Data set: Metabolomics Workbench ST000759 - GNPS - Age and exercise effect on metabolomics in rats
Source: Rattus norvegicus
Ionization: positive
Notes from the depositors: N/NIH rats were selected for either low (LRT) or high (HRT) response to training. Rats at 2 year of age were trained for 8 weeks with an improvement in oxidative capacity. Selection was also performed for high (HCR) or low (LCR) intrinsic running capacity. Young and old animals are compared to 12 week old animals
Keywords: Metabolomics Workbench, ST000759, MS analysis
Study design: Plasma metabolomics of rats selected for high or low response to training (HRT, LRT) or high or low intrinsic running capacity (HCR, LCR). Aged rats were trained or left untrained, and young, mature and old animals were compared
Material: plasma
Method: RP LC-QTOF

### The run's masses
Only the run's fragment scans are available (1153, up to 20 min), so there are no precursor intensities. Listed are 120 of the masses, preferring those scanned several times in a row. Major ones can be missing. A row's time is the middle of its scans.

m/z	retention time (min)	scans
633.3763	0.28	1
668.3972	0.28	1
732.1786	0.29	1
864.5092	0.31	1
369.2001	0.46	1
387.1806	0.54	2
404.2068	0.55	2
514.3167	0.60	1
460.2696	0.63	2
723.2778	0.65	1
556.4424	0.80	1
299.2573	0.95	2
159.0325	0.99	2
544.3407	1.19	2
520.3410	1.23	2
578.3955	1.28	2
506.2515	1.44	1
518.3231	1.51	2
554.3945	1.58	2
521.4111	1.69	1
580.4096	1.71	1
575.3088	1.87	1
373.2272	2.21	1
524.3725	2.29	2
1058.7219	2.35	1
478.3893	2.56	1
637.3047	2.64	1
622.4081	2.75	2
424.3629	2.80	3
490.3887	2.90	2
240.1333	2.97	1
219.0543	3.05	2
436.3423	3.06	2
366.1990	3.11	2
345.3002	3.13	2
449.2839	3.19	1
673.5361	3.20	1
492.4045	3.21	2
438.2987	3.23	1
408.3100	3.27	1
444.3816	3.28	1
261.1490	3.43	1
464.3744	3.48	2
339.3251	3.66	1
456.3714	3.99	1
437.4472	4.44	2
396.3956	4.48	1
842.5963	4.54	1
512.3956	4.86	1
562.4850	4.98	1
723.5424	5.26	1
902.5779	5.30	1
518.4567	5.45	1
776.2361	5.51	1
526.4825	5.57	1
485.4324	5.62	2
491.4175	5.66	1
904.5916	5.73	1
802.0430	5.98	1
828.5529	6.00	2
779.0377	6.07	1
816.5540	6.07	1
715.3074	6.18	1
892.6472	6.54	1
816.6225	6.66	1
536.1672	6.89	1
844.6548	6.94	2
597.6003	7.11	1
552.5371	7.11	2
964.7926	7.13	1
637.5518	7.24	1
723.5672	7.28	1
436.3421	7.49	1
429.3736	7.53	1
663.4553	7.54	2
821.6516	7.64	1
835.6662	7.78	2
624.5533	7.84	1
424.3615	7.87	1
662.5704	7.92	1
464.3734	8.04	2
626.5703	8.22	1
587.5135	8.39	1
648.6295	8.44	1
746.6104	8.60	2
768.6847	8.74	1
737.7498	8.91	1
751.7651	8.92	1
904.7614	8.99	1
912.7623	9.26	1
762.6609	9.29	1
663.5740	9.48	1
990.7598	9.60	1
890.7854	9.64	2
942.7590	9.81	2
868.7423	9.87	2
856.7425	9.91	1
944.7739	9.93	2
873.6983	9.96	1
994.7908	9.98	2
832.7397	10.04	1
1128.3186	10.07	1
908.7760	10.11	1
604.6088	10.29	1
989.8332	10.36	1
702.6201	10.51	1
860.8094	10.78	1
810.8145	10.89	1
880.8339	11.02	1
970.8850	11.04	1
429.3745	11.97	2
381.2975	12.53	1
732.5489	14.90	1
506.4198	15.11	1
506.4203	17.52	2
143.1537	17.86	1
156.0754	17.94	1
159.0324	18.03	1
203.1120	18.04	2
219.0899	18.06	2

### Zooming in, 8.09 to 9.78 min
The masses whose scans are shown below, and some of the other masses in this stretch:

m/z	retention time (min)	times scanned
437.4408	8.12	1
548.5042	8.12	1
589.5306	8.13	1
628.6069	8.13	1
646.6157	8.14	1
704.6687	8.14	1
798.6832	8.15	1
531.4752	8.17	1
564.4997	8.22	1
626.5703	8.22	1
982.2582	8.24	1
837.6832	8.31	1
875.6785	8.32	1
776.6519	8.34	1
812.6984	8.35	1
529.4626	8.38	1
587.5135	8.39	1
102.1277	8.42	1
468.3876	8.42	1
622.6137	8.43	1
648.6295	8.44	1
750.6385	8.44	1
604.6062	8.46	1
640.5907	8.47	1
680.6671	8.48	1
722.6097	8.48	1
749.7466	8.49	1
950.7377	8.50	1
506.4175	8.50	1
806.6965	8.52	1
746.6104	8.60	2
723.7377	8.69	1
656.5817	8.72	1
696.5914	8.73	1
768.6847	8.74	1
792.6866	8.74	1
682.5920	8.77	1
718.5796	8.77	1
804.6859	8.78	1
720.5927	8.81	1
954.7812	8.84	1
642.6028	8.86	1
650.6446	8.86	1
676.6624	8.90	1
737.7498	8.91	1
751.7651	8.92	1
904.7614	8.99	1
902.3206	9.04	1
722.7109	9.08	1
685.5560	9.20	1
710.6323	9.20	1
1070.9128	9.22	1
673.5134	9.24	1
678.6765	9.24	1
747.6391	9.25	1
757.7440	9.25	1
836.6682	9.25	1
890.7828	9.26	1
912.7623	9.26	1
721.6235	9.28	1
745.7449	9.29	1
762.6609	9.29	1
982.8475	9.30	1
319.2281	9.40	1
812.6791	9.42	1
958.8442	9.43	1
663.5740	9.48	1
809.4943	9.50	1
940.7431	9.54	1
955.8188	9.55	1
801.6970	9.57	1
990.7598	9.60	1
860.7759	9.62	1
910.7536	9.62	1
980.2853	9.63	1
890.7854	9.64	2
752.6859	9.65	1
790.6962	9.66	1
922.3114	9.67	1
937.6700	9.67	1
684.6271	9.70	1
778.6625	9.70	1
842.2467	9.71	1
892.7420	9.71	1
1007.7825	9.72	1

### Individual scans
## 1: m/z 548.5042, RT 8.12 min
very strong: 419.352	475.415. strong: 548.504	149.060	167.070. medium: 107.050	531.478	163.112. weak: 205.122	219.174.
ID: Composition C35H66NO3+; not identified further. Confidence 1.00. Class: Fatty Acyls.
Peak formulas, by exact mass:
- 107.050: C7H7O+
- 149.060: C9H9O2+
- 163.112: C11H15O+
- 167.070: C9H11O3+
- 205.122: C13H17O2+
- 219.174: C15H23O+
- 419.352: C27H47O3+
- 475.415: C31H55O3+
- 531.478: C35H63O3+
- 548.504: precursor

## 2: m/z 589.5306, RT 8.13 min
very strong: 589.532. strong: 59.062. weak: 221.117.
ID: Composition C37H69N2O3+; not identified further. This ion alone may not settle the call.

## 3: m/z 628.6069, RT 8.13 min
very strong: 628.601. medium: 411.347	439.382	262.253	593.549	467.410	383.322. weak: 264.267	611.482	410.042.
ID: Cer 42:3;O2, C42H79NO3, [M+H-H2O]+; ceramide by its class-specific fragments.
Peak formulas, by exact mass:
- 262.253: C18H32N+
- 264.267: C18H34N+
- 628.601: precursor

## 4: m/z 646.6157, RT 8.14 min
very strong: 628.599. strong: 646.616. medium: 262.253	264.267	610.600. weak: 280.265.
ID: C42H80NO3+; most likely C42H79NO3 as [M+H]+. No structure assigned. Confidence 0.99. Class: Sphingolipids.
Peak formulas, by exact mass:
- 262.253: C18H32N+
- 264.267: C18H34N+
- 280.265: C18H34NO+
- 628.599: C42H78NO2+
- 646.616: precursor

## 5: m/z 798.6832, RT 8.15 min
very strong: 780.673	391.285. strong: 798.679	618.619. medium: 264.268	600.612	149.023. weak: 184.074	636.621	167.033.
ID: C47H92NO8+; most likely C47H91NO8 as [M+H]+. No structure assigned. Confidence 0.94. Class: Sphingolipids.
Peak formulas, by exact mass:
- 149.023: C8H5O3+
- 167.033: C8H7O4+
- 264.268: C18H34N+
- 391.285: C24H39O4+
- 600.612: C41H78NO+
- 618.619: C41H80NO2+
- 780.673: C47H90NO7+
- 798.679: precursor

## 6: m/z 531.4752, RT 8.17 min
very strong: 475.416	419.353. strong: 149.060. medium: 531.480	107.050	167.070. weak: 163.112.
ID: Likely Irganox 1076, CCCCCCCCCCCCCCCCCCOC(=O)CCc1cc(C(C)(C)C)c(O)c(C(C)(C)C)c1 or a close isomer (C35H62O3, [M+H]+). Confidence 0.77. Class: Fatty Acyls.
Peak formulas, by exact mass:
- 107.050: C7H7O+
- 149.060: C9H9O2+
- 163.112: C11H15O+
- 167.070: C9H11O3+
- 419.353: C27H47O3+
- 475.416: C31H55O3+
- 531.480: precursor

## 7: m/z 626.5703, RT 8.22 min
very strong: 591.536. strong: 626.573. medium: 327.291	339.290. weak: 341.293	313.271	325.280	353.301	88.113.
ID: diacylglycerol; DG 17:0_18:1; C38H72O5; [M+NH4]+.
Peak formulas, by exact mass:
- 313.271: C19H37O3+
- 327.291: C20H39O3+
- 339.290: C21H39O3+
- 591.536: C38H71O4+
- 626.573: precursor

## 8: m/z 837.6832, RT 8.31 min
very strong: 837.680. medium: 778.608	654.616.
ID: [M+Na]+ of SM 42:1;O2, C47H95N2O6P. Confidence 0.94.
Peak formulas, by exact mass:
- 778.608: C44H86NNaO6P+
- 837.680: precursor

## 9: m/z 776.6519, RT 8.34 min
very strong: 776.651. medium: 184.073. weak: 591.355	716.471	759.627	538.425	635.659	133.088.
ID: Level 3: PC O-36:0 | C44H90NO7P | [M+H]+.
Peak formulas, by exact mass:
- 184.073: C5H15NO4P+
- 538.425: C28H61NO6P+
- 759.627: C44H88O7P+
- 776.651: precursor

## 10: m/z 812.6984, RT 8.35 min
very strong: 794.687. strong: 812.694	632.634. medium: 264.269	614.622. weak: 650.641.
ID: C48H94NO8+; most likely C48H93NO8 as [M+H]+. No structure assigned. Confidence 1.00. Class: Sphingolipids.
Peak formulas, by exact mass:
- 264.269: C18H34N+
- 614.622: C42H80NO+
- 632.634: C42H82NO2+
- 650.641: C42H84NO3+
- 794.687: C48H92NO7+
- 812.694: precursor

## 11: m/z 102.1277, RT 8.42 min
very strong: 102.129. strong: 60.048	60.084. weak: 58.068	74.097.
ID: Tentative composition C6H16N+.

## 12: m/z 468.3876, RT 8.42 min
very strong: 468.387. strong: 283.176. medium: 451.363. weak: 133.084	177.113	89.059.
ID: C24H54NO7+; most likely C24H50O7 as [M+NH4]+. No structure assigned. A better scan would help confirm this. Confidence 0.79.
Chance of each structure for C24H50O7 [M+NH4]+:
- Hexaethylene glycol monododecyl ether, CCCCCCCCCCCCOCCOCCOCCOCCOCCOCCO, p=0.32
- CCCCCCCCCCC(C)OCCOCCOCCOCCOCCOCCO (in silico), p=0.03
- not listed, p=0.65
Peak formulas, by exact mass:
- 283.176: C12H27O7+
- 451.363: C24H51O7+
- 468.387: precursor

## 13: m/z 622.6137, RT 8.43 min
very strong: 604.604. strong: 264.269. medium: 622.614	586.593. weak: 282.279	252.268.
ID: Cer 18:1;O2/22:0, C40H79NO3, [M+H]+; ceramide by its class-specific fragments.
Peak formulas, by exact mass:
- 252.268: C17H34N+
- 264.269: C18H34N+
- 282.279: C18H36NO+
- 586.593: C40H76NO+
- 604.604: C40H78NO2+
- 622.614: precursor

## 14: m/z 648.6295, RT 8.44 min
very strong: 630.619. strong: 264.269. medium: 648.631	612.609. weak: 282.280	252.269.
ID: The fragments point to ceramide: Cer 18:1;O2/24:1, C42H81NO3, [M+H]+. Double-bond positions are not determined.
Peak formulas, by exact mass:
- 252.269: C17H34N+
- 264.269: C18H34N+
- 282.280: C18H36NO+
- 612.609: C42H78NO+
- 630.619: C42H80NO2+
- 648.631: precursor

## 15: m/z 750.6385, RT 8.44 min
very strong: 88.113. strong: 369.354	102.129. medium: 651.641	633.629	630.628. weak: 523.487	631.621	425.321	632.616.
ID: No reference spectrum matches. Formula: undetermined. By mass alone: 102.129 C6H16N+, 88.113 C5H14N+.

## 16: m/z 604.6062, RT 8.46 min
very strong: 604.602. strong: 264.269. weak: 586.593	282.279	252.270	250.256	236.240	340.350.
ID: Comes out with scan 13, and the two masses fit one molecule, C40H79NO3, as [M+H]+ there and [M+H-H2O]+ here. So this ion is probably C40H78NO2+.
Peak formulas, by exact mass:
- 252.270: C17H34N+
- 264.269: C18H34N+
- 282.279: C18H36NO+
- 586.593: C40H76NO+
- 604.602: precursor

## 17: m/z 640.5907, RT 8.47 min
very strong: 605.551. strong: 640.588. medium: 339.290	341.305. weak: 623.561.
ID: diacylglycerol; DG 18:0_18:1; C39H74O5; [M+NH4]+.
Peak formulas, by exact mass:
- 339.290: C21H39O3+
- 341.305: C21H41O3+
- 605.551: C39H73O4+
- 623.561: C39H75O5+
- 640.588: precursor

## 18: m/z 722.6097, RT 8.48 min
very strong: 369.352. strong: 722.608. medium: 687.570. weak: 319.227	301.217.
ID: [M+NH4]+ of CE 20:4;O2, C47H76O4. Confidence 0.93.
Peak formulas, by exact mass:
- 301.217: C20H29O2+
- 319.227: C20H31O3+
- 369.352: C27H45+
- 687.570: C47H75O3+
- 722.608: precursor

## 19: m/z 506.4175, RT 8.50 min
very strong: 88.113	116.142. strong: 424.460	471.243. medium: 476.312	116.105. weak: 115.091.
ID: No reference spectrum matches. Formula: undetermined. By mass alone: 116.142 C7H18N+, 88.113 C5H14N+.

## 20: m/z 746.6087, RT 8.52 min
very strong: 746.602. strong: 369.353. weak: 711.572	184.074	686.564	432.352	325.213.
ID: Likely the lipid CE 22:6;O2 (C49H76O4, [M+NH4]+). Confidence 0.79.
Peak formulas, by exact mass:
- 369.353: C27H45+
- 711.572: C49H75O3+
- 746.602: precursor

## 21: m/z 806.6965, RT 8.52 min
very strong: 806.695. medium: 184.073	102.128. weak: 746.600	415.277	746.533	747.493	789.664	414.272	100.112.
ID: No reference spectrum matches. Formula: undetermined. Mass differences fit NH3 to 789.664. By mass alone: 102.128 C6H16N+, 100.112 C6H14N+.

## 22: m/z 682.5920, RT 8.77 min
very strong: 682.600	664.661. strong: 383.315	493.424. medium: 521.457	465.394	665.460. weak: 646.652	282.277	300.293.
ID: Composition C41H80NO6+; not identified further. Confidence 0.92. Class: Glycerolipids.
Peak formulas, by exact mass:
- 282.277: C18H36NO+
- 383.315: C23H43O4+
- 465.394: C29H53O4+
- 493.424: C31H57O4+
- 521.457: C33H61O4+
- 682.600: precursor

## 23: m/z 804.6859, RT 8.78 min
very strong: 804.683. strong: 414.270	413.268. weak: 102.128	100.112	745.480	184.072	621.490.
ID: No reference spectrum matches. Formula: undetermined. By mass alone: 102.128 C6H16N+, 100.112 C6H14N+.

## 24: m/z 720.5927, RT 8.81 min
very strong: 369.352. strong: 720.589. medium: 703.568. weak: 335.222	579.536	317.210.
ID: Tentatively CCCCCC(O)C=CC1C(=O)C=CC1CC=CCCCC(=O)OC1CCC2(C)C(=CCC3C2CCC2(C)C(C(C)CCCC(C)C)CCC32)C1 (C47H74O4, [M+NH4]+). Confidence 0.62. Class: Steroids and steroid derivatives.
Chance of each structure for C47H74O4 [M+NH4]+:
- CCCCCC(O)C=CC1C(=O)C=CC1CC=CCCCC(=O)OC1CCC2(C)C(=CCC3C2CCC2(C)C(C(C)CCCC(C)C)CCC32)C1, p=0.62
- not listed, p=0.38
Peak formulas, by exact mass:
- 317.210: C20H29O3+
- 335.222: C20H31O4+
- 369.352: C27H45+
- 579.536: C37H71O4+
- 703.568: C47H75O4+
- 720.589: precursor

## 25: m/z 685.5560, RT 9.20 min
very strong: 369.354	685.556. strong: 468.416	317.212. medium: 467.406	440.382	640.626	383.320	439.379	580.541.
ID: Tentative composition C45H74NaO3+. This ion alone may not settle the call. Confidence 0.71.
Peak formulas, by exact mass:
- 317.212: C20H29O3+
- 369.354: C27H45+
- 685.556: precursor

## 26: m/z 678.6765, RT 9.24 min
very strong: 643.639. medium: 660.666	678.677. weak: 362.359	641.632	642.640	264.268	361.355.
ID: A weak lead: Cer 44:1;O2, C44H87NO3, [M+H]+. Confidence 0.65.
Peak formulas, by exact mass:
- 264.268: C18H34N+
- 643.639: C44H83O2+
- 660.666: C44H86NO2+
- 678.677: precursor

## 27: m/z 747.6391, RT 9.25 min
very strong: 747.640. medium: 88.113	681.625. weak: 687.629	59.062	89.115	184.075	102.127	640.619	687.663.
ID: Tentative composition C49H83N2O3+. This ion alone may not settle the call. Confidence 0.84.
Peak formulas, by exact mass:
- 88.113: C5H14N+
- 102.127: C6H16N+
- 681.625: C45H81N2O2+
- 747.640: precursor

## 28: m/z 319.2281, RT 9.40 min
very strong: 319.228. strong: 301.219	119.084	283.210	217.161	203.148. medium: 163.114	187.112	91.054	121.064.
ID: Composition C20H31O3+; not identified further.

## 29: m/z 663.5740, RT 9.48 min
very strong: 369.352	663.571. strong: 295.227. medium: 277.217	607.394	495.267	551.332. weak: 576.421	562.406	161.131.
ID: C45H75O3+; most likely C45H74O3 as [M+H]+. No structure assigned. Confidence 0.96. Class: Steroids and steroid derivatives.
Chance of each structure for C45H74O3 [M+H]+:
- CCCCCc1oc(CCCCCCC(=O)OC2CCC3(C)C(=CCC4C3CCC3(C)C(C(C)CCCC(C)C)CCC43)C2)c(C)c1C, p=0.14
- not listed, p=0.86
Peak formulas, by exact mass:
- 161.131: C12H17+
- 277.217: C18H29O2+
- 295.227: C18H31O3+
- 369.352: C27H45+
- 663.571: precursor

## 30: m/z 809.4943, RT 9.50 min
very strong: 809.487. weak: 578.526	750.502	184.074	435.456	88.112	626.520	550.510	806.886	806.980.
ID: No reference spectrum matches. Formula: undetermined. By mass alone: 88.112 C5H14N+.

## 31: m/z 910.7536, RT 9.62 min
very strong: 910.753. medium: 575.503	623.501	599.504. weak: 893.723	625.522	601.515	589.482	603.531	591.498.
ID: C57H100NO7+; most likely C57H96O7 as [M+NH4]+. No structure assigned. Confidence 0.92. Class: Glycerolipids.
Peak formulas, by exact mass:
- 575.503: C37H67O4+
- 589.482: C37H65O5+
- 591.498: C37H67O5+
- 599.504: C39H67O4+
- 601.515: C39H69O4+
- 603.531: C39H71O4+
- 623.501: C41H67O4+
- 625.522: C41H69O4+
- 893.723: C57H97O7+
- 910.753: precursor

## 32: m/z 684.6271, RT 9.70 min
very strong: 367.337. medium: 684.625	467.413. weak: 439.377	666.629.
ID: Tentative composition C45H82NO3+. Confidence 0.65.
Chance of each structure for C45H78O3 [M+NH4]+:
- CCCCCCCCC=CCCCCCCCC(=O)OC1CC(O)CC2=CCC3C4CCC(C(C)CCCC(C)C)C4(C)CCC3C21C, p=0.17
- CCCCCCCCC=CCCCCCCCC(=O)OC1CCC2(C)C(=CC(O)C3C2CCC2(C)C(C(C)CCCC(C)C)CCC32)C1, p=0.12
- CCCCCCCCC=CCCCCCCCC(=O)OC1C=C2CC(O)CCC2(C)C2CCC3(C)C(C(C)CCCC(C)C)CCC3C12, p=0.10
- not listed, p=0.61
Peak formulas, by exact mass:
- 367.337: C27H43+
- 684.625: precursor

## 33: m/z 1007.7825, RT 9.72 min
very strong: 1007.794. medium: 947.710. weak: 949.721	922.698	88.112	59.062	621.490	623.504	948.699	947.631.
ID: Composition C65H103N2O6+; not identified further. This ion alone may not settle the call. Confidence 0.96.
Peak formulas, by exact mass:
- 88.112: C5H14N+
- 621.490: C41H65O4+
- 922.698: C60H92NO6+
- 947.710: C63H95O6+
- 949.721: C63H97O6+

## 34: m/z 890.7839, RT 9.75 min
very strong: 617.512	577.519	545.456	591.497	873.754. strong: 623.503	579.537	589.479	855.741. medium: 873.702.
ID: C55H104NO7+; most likely C55H100O7 as [M+NH4]+. No structure assigned. Confidence 0.96. Class: Glycerolipids.
Peak formulas, by exact mass:
- 545.456: C35H61O4+
- 577.519: C37H69O4+
- 579.537: C37H71O4+
- 589.479: C37H65O5+
- 591.497: C37H67O5+
- 617.512: C39H69O5+
- 855.741: C55H99O6+
- 873.754: C55H101O7+

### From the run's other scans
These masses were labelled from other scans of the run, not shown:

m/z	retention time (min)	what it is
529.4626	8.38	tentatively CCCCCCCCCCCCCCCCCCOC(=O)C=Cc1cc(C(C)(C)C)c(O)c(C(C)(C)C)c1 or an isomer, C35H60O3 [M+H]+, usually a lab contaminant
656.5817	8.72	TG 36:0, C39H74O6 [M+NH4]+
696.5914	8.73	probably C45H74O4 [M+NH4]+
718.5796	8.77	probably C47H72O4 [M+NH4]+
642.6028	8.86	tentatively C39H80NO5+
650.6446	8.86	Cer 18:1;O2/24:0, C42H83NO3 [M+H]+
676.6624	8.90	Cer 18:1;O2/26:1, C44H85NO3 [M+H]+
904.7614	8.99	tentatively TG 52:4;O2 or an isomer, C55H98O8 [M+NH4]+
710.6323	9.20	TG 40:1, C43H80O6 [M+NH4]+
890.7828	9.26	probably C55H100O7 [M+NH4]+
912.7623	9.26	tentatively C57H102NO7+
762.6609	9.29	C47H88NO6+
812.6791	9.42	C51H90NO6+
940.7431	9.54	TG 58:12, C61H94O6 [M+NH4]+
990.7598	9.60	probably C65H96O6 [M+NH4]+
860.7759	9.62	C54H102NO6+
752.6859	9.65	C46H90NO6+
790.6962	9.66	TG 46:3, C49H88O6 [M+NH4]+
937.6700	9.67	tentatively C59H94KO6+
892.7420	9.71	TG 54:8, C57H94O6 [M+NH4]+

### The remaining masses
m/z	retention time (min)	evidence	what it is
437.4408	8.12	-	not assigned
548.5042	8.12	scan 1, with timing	probably [M+NH4]+ of the molecule that gives 531.4752 (likely Irganox 1076 or an isomer), usually a lab contaminant
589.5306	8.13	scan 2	probably C37H69N2O3+
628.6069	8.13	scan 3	Cer 42:3;O2, C42H79NO3 [M+H-H2O]+
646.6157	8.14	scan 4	probably C42H79NO3 [M+H]+
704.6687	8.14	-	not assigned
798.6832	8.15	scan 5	probably C47H91NO8 [M+H]+
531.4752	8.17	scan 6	likely Irganox 1076 or an isomer, C35H62O3 [M+H]+, usually a lab contaminant
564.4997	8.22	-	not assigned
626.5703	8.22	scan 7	DG 17:0_18:1, C38H72O5 [M+NH4]+
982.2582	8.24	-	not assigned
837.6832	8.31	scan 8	SM 42:1;O2, C47H95N2O6P [M+Na]+
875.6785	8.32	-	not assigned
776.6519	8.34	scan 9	PC O-36:0, C44H90NO7P [M+H]+
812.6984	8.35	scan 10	probably C48H93NO8 [M+H]+
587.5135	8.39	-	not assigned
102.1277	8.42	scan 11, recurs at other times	tentatively C6H16N+ (perhaps background, or a peak's tail)
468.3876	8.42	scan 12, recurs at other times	probably C24H50O7 [M+NH4]+ (perhaps background, or a peak's tail)
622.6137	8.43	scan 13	Cer 18:1;O2/22:0, C40H79NO3 [M+H]+
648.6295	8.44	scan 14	Cer 18:1;O2/24:1, C42H81NO3 [M+H]+
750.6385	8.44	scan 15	not assigned
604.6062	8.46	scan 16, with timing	probably [M+H-H2O]+ of the molecule that gives 622.6137 (Cer 18:1;O2/22:0)
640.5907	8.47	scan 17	DG 18:0_18:1, C39H74O5 [M+NH4]+
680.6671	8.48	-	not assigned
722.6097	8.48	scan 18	CE 20:4;O2, C47H76O4 [M+NH4]+
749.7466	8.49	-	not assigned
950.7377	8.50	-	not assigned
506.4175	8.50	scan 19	not assigned
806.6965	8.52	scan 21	not assigned
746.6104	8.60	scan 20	likely CE 22:6;O2, C49H76O4 [M+NH4]+
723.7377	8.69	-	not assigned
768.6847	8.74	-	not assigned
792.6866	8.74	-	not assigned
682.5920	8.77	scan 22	C41H80NO6+
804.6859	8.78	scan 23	not assigned
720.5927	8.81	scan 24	tentatively CCCCCC(O)C=CC1C(=O)C=CC1CC=CCCCC(=O)OC1CCC2(C)C(=CCC3C2CCC2(C)C(C(C)CCCC(C)C)CCC32)C1, C47H74O4 [M+NH4]+
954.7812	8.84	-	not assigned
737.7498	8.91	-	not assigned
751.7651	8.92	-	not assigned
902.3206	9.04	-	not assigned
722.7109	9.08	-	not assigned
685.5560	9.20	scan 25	tentatively C45H74NaO3+
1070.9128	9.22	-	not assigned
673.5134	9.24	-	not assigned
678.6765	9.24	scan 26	tentatively Cer 44:1;O2, C44H87NO3 [M+H]+
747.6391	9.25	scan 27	tentatively C49H83N2O3+
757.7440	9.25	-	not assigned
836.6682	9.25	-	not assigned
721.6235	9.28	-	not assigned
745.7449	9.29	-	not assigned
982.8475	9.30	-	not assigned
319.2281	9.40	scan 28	probably C20H31O3+
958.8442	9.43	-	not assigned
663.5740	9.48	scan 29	probably C45H74O3 [M+H]+
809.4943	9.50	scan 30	not assigned
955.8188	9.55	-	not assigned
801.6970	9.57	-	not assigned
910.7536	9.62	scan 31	probably C57H96O7 [M+NH4]+
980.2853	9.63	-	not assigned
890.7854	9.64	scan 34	probably C55H100O7 [M+NH4]+
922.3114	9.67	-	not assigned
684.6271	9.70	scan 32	tentatively C45H82NO3+
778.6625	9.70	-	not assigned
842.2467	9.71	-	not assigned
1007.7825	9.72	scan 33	probably C65H103N2O6+

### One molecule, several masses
- At 8.17 min, 2 masses probably come from one molecule, likely Irganox 1076 or an isomer (C35H62O3), usually a lab contaminant: 531.4752 [M+H]+ and 548.5042 [M+NH4]+.
- At 8.43 min, 2 masses probably come from one molecule, Cer 18:1;O2/22:0 (C40H79NO3): 622.6137 [M+H]+ and 604.6062 [M+H-H2O]+.